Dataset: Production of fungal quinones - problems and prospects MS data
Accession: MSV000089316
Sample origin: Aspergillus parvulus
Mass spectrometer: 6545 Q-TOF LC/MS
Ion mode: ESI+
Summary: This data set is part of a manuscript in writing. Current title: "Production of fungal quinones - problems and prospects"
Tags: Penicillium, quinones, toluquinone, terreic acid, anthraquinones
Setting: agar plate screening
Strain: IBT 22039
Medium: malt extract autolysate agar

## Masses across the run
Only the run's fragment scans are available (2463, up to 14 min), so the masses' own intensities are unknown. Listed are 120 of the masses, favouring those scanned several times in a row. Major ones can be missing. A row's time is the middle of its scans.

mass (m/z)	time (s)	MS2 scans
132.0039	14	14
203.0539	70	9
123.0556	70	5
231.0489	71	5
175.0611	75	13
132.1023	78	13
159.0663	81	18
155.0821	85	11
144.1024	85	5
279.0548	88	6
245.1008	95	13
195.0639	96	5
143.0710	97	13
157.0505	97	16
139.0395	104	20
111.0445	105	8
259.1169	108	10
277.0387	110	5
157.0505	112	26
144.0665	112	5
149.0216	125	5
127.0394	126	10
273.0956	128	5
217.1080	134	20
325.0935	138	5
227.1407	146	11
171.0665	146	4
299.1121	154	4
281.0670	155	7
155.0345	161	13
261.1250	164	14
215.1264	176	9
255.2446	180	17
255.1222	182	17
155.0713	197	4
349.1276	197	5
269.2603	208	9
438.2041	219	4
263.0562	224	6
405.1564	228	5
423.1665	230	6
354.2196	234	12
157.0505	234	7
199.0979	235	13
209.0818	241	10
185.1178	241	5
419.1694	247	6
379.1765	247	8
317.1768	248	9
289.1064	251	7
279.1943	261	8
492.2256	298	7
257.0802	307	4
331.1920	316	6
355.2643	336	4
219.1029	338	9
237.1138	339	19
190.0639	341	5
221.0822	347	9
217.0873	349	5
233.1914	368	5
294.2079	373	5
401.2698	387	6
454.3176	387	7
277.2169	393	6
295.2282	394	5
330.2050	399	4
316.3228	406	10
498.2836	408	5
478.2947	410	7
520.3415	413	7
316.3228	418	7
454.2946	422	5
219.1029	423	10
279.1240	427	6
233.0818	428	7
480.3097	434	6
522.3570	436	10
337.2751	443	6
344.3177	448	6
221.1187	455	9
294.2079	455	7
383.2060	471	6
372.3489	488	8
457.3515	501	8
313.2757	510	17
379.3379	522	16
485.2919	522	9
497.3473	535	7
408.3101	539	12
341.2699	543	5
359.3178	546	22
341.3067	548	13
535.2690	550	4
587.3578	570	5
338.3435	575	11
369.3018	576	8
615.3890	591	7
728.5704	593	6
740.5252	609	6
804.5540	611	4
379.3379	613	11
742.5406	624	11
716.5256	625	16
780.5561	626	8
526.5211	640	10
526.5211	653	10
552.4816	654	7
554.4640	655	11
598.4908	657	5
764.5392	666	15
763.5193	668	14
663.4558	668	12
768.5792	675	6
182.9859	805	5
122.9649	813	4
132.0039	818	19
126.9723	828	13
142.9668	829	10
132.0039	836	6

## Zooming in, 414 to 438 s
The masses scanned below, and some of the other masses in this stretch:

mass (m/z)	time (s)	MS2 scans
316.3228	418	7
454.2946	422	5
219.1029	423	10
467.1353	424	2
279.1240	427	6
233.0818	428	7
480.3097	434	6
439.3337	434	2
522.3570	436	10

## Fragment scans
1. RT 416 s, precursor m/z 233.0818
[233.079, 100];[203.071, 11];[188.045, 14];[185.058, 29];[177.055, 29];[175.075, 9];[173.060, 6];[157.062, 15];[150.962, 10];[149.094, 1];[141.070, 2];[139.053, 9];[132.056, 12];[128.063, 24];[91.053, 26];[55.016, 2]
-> The ion is C13H13O4+. Confidence 0.92.
Annotated peaks:
  233.079 C13H13O4+ precursor
  188.045 C11H8O3+•
  185.058 C12H9O2+
  175.075 C11H11O2+
  173.060 C11H9O2+
  139.053 C11H7+
  132.056 C9H8O+•
  91.053 C7H7+

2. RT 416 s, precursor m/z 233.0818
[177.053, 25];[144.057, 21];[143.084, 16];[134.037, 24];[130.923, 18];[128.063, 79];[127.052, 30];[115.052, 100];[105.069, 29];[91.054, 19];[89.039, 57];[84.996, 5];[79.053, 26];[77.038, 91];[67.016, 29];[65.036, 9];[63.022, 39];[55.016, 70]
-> The ion is C13H13O4+. This scan alone may not settle the call.

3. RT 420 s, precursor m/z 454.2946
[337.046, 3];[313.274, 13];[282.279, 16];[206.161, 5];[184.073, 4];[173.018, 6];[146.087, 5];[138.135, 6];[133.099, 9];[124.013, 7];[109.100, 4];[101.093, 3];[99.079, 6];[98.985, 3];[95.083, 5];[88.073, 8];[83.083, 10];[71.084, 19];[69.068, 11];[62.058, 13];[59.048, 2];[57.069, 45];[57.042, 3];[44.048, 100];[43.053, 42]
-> Tentatively the lipid LPE 16:0 (C21H44NO7P, [M+H]+). This scan alone may not settle the call. Confidence 0.61.
Annotated peaks:
  184.073 C5H15NO4P+
  109.100 C8H13+
  71.084 C5H11+
  57.069 C4H9+
  44.048 C2H6N+

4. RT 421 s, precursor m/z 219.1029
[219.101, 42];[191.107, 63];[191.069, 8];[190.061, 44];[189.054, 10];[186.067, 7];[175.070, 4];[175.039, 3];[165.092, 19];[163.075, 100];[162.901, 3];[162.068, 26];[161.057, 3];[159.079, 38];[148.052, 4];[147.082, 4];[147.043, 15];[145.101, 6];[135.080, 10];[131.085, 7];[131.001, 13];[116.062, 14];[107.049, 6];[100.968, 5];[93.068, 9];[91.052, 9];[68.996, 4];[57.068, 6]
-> The ion is C13H15O3+. Confidence 0.98.
Annotated peaks:
  219.101 C13H15O3+ precursor
  191.069 C11H11O3+
  190.061 C11H10O3+•
  189.054 C11H9O3+
  163.075 C10H11O2+
  159.079 C11H11O+
  147.043 C9H7O2+
  145.101 C11H13+
  135.080 C9H11O+
  131.085 C10H11+
  107.049 C7H7O+
  93.068 C7H9+
  68.996 C3HO2+

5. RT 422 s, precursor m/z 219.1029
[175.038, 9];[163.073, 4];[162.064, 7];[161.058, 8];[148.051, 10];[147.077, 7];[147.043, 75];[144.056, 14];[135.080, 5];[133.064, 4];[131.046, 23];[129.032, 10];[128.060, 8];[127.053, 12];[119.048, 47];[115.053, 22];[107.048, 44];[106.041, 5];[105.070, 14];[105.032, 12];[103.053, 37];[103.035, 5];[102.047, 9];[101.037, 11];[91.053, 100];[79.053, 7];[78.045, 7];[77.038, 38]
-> Likely formula C13H14O3 ([M+H]+, ion C13H15O3+). Confidence 0.71.
Annotated peaks:
  175.038 C10H7O3+
  163.073 C10H11O2+
  161.058 C10H9O2+
  148.051 C9H8O2+•
  147.043 C9H7O2+
  144.056 C10H8O+•
  135.080 C9H11O+
  133.064 C9H9O+
  127.053 C10H7+
  119.048 C8H7O+
  115.053 C9H7+
  107.048 C7H7O+
  105.070 C8H9+
  105.032 C7H5O+
  103.053 C8H7+
  101.037 C8H5+
  91.053 C7H7+
  79.053 C6H7+
  77.038 C6H5+

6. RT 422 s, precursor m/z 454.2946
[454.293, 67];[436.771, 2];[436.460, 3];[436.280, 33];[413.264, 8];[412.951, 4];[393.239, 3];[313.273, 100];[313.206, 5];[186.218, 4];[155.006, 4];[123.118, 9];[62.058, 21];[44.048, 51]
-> lysophosphatidylethanolamine; LPE 16:0; C21H44NO7P; [M+H]+.
Annotated peaks:
  454.293 C21H45NO7P+ precursor
  436.280 C21H43NO6P+
  413.264 C19H42O7P+
  313.273 C19H37O3+
  44.048 C2H6N+

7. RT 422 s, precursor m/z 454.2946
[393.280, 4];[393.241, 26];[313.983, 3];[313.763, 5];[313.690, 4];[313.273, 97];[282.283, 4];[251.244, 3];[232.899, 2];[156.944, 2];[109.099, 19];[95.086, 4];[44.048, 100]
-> Lipid: LPE 16:0 (C21H44NO7P, [M+H]+).
Annotated peaks:
  313.273 C19H37O3+
  44.048 C2H6N+

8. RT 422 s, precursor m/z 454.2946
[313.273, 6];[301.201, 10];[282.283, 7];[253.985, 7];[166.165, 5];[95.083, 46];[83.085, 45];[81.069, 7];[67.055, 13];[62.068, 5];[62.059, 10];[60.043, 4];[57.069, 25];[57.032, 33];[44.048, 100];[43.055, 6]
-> Tentatively the lipid LPE 16:0 (C21H44NO7P, [M+H]+). Confidence 0.58.
Annotated peaks:
  313.273 C19H37O3+
  83.085 C6H11+
  81.069 C6H9+
  67.055 C5H7+
  62.059 C2H8NO+
  57.069 C4H9+
  57.032 C3H5O+
  44.048 C2H6N+
  43.055 C3H7+

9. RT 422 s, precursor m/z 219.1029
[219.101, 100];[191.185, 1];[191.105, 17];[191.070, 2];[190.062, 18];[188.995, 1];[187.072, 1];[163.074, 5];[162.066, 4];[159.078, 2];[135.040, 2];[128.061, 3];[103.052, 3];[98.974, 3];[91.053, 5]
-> The ion is C13H15O3+. Confidence 0.97.
Annotated peaks:
  219.101 C13H15O3+ precursor
  191.105 C12H15O2+
  191.070 C11H11O3+
  163.074 C10H11O2+
  162.066 C10H10O2+•
  128.061 C10H8+•
  91.053 C7H7+

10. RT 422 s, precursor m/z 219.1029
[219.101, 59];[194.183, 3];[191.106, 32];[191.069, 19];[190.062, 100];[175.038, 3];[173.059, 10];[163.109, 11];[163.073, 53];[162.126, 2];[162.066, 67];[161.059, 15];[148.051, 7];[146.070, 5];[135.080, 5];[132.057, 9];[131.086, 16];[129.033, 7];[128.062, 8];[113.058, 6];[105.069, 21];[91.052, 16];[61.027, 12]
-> The ion is C13H15O3+. Confidence 0.98.
Annotated peaks:
  219.101 C13H15O3+ precursor
  191.106 C12H15O2+
  191.069 C11H11O3+
  173.059 C11H9O2+
  163.073 C10H11O2+
  162.066 C10H10O2+•
  161.059 C10H9O2+
  135.080 C9H11O+
  129.033 C9H5O+
  113.058 C6H9O2+
  105.069 C8H9+
  61.027 C2H5O2+
Ranked candidates for C13H14O3 [M+H]+:
  5-hydroxy-7-methyl-4-propylchromen-2-one, CCCc1cc(=O)oc2cc(C)cc(O)c12: 6%
  CC1(C)C(=O)CC2C(=O)C3C(=O)C=CC3C21: 5%
  7-hydroxy-5-methyl-4-propylchromen-2-one, CCCc1cc(=O)oc2cc(O)cc(C)c12: 5%
  Penicitor B, CCCc1cc(O)cc2oc(C)cc(=O)c12: 4%
  none of these: 80%

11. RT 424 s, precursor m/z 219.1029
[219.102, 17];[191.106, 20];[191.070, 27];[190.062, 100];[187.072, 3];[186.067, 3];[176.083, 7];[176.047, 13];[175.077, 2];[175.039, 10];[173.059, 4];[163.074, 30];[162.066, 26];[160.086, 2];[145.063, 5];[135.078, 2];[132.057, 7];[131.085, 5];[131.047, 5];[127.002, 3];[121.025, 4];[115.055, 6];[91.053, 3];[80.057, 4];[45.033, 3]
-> The ion is C13H15O3+. Confidence 0.99.
Annotated peaks:
  219.102 C13H15O3+ precursor
  191.106 C12H15O2+
  191.070 C11H11O3+
  190.062 C11H10O3+•
  163.074 C10H11O2+
  162.066 C10H10O2+•
  145.063 C10H9O+
  131.085 C10H11+
  131.047 C9H7O+

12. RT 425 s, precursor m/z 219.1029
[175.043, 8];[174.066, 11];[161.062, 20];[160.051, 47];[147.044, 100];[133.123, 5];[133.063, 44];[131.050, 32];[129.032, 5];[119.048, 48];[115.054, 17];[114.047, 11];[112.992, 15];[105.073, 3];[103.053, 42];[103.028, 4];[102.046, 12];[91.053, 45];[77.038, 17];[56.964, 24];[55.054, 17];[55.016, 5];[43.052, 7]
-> Likely formula C13H14O3 ([M+H]+, ion C13H15O3+). Confidence 0.93.
Annotated peaks:
  174.066 C11H10O2+•
  160.051 C10H8O2+•
  147.044 C9H7O2+
  133.063 C9H9O+
  129.032 C9H5O+
  119.048 C8H7O+
  115.054 C9H7+
  103.053 C8H7+
  102.046 C8H6+•
  77.038 C6H5+
  55.054 C4H7+

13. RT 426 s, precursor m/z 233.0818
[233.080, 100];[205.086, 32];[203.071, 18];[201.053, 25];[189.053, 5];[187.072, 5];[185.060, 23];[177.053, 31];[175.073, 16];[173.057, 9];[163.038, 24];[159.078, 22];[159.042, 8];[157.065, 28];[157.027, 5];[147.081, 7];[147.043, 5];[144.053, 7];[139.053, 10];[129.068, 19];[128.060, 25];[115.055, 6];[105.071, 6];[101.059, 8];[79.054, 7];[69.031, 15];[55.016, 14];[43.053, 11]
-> The ion is C13H13O4+. Confidence 0.99.
Annotated peaks:
  233.080 C13H13O4+ precursor
  205.086 C12H13O3+
  201.053 C12H9O3+
  189.053 C11H9O3+
  177.053 C10H9O3+
  175.073 C11H11O2+
  163.038 C9H7O3+
  159.042 C10H7O2+
  147.043 C9H7O2+
  139.053 C11H7+
  129.068 C10H9+
  101.059 C5H9O2+
  79.054 C6H7+
  43.053 C3H7+

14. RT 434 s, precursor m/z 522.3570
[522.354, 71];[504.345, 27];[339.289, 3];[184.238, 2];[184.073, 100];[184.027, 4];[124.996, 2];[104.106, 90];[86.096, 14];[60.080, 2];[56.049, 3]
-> [M+H]+ of LPC 18:1, C26H52NO7P (rule-based lipid annotation).
Annotated peaks:
  522.354 C26H53NO7P+ precursor
  104.106 C5H14NO+
  86.096 C5H12N+

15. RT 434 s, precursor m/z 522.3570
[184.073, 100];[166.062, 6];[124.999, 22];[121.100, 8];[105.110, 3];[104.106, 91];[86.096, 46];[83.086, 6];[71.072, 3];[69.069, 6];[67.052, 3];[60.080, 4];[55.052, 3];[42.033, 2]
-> Fragments are those of a lysophosphatidylcholine. Mass fits LPC 18:1, C26H52NO7P, as [M+H]+.
Annotated peaks:
  184.073 C5H15NO4P+
  166.062 C5H13NO3P+
  124.999 C2H6O4P+
  121.100 C9H13+
  104.106 C5H14NO+
  86.096 C5H12N+
  69.069 C5H9+

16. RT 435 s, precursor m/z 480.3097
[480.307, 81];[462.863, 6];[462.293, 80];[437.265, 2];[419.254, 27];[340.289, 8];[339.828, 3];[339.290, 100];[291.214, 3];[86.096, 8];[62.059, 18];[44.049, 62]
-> Fragments are those of a lysophosphatidylethanolamine. Mass fits LPE 18:1, C23H46NO7P, as [M+H]+.
Annotated peaks:
  480.307 C23H47NO7P+ precursor
  462.293 C23H45NO6P+
  419.254 C21H40O6P+
  44.049 C2H6N+

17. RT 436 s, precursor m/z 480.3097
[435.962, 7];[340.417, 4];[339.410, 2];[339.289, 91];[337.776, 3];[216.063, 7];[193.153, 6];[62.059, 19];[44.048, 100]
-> Level 3: LPE 18:1 | C23H46NO7P | [M+H]+.
Annotated peaks:
  339.289 C21H39O3+
  216.063 C5H15NO6P+
  62.059 C2H8NO+
  44.048 C2H6N+

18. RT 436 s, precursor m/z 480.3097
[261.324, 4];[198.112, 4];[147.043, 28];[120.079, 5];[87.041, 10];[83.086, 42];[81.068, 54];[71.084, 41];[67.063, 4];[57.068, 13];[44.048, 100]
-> Tentatively the lipid PE O-18:1 (C23H46NO7P, [M+H]+). Confidence 0.57.
Annotated peaks:
  147.043 C9H7O2+
  120.079 C8H10N+
  83.086 C6H11+
  71.084 C5H11+
  44.048 C2H6N+

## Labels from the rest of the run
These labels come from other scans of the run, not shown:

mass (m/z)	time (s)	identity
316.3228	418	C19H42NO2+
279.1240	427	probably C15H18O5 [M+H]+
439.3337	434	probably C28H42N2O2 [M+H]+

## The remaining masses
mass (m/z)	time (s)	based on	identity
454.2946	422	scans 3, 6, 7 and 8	LPE 16:0, C21H44NO7P [M+H]+
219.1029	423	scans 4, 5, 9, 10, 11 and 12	probably C13H14O3 [M+H]+
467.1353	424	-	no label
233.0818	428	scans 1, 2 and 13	C13H13O4+
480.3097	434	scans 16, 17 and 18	LPE 18:1, C23H46NO7P [M+H]+
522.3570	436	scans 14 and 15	LPC 18:1, C26H52NO7P [M+H]+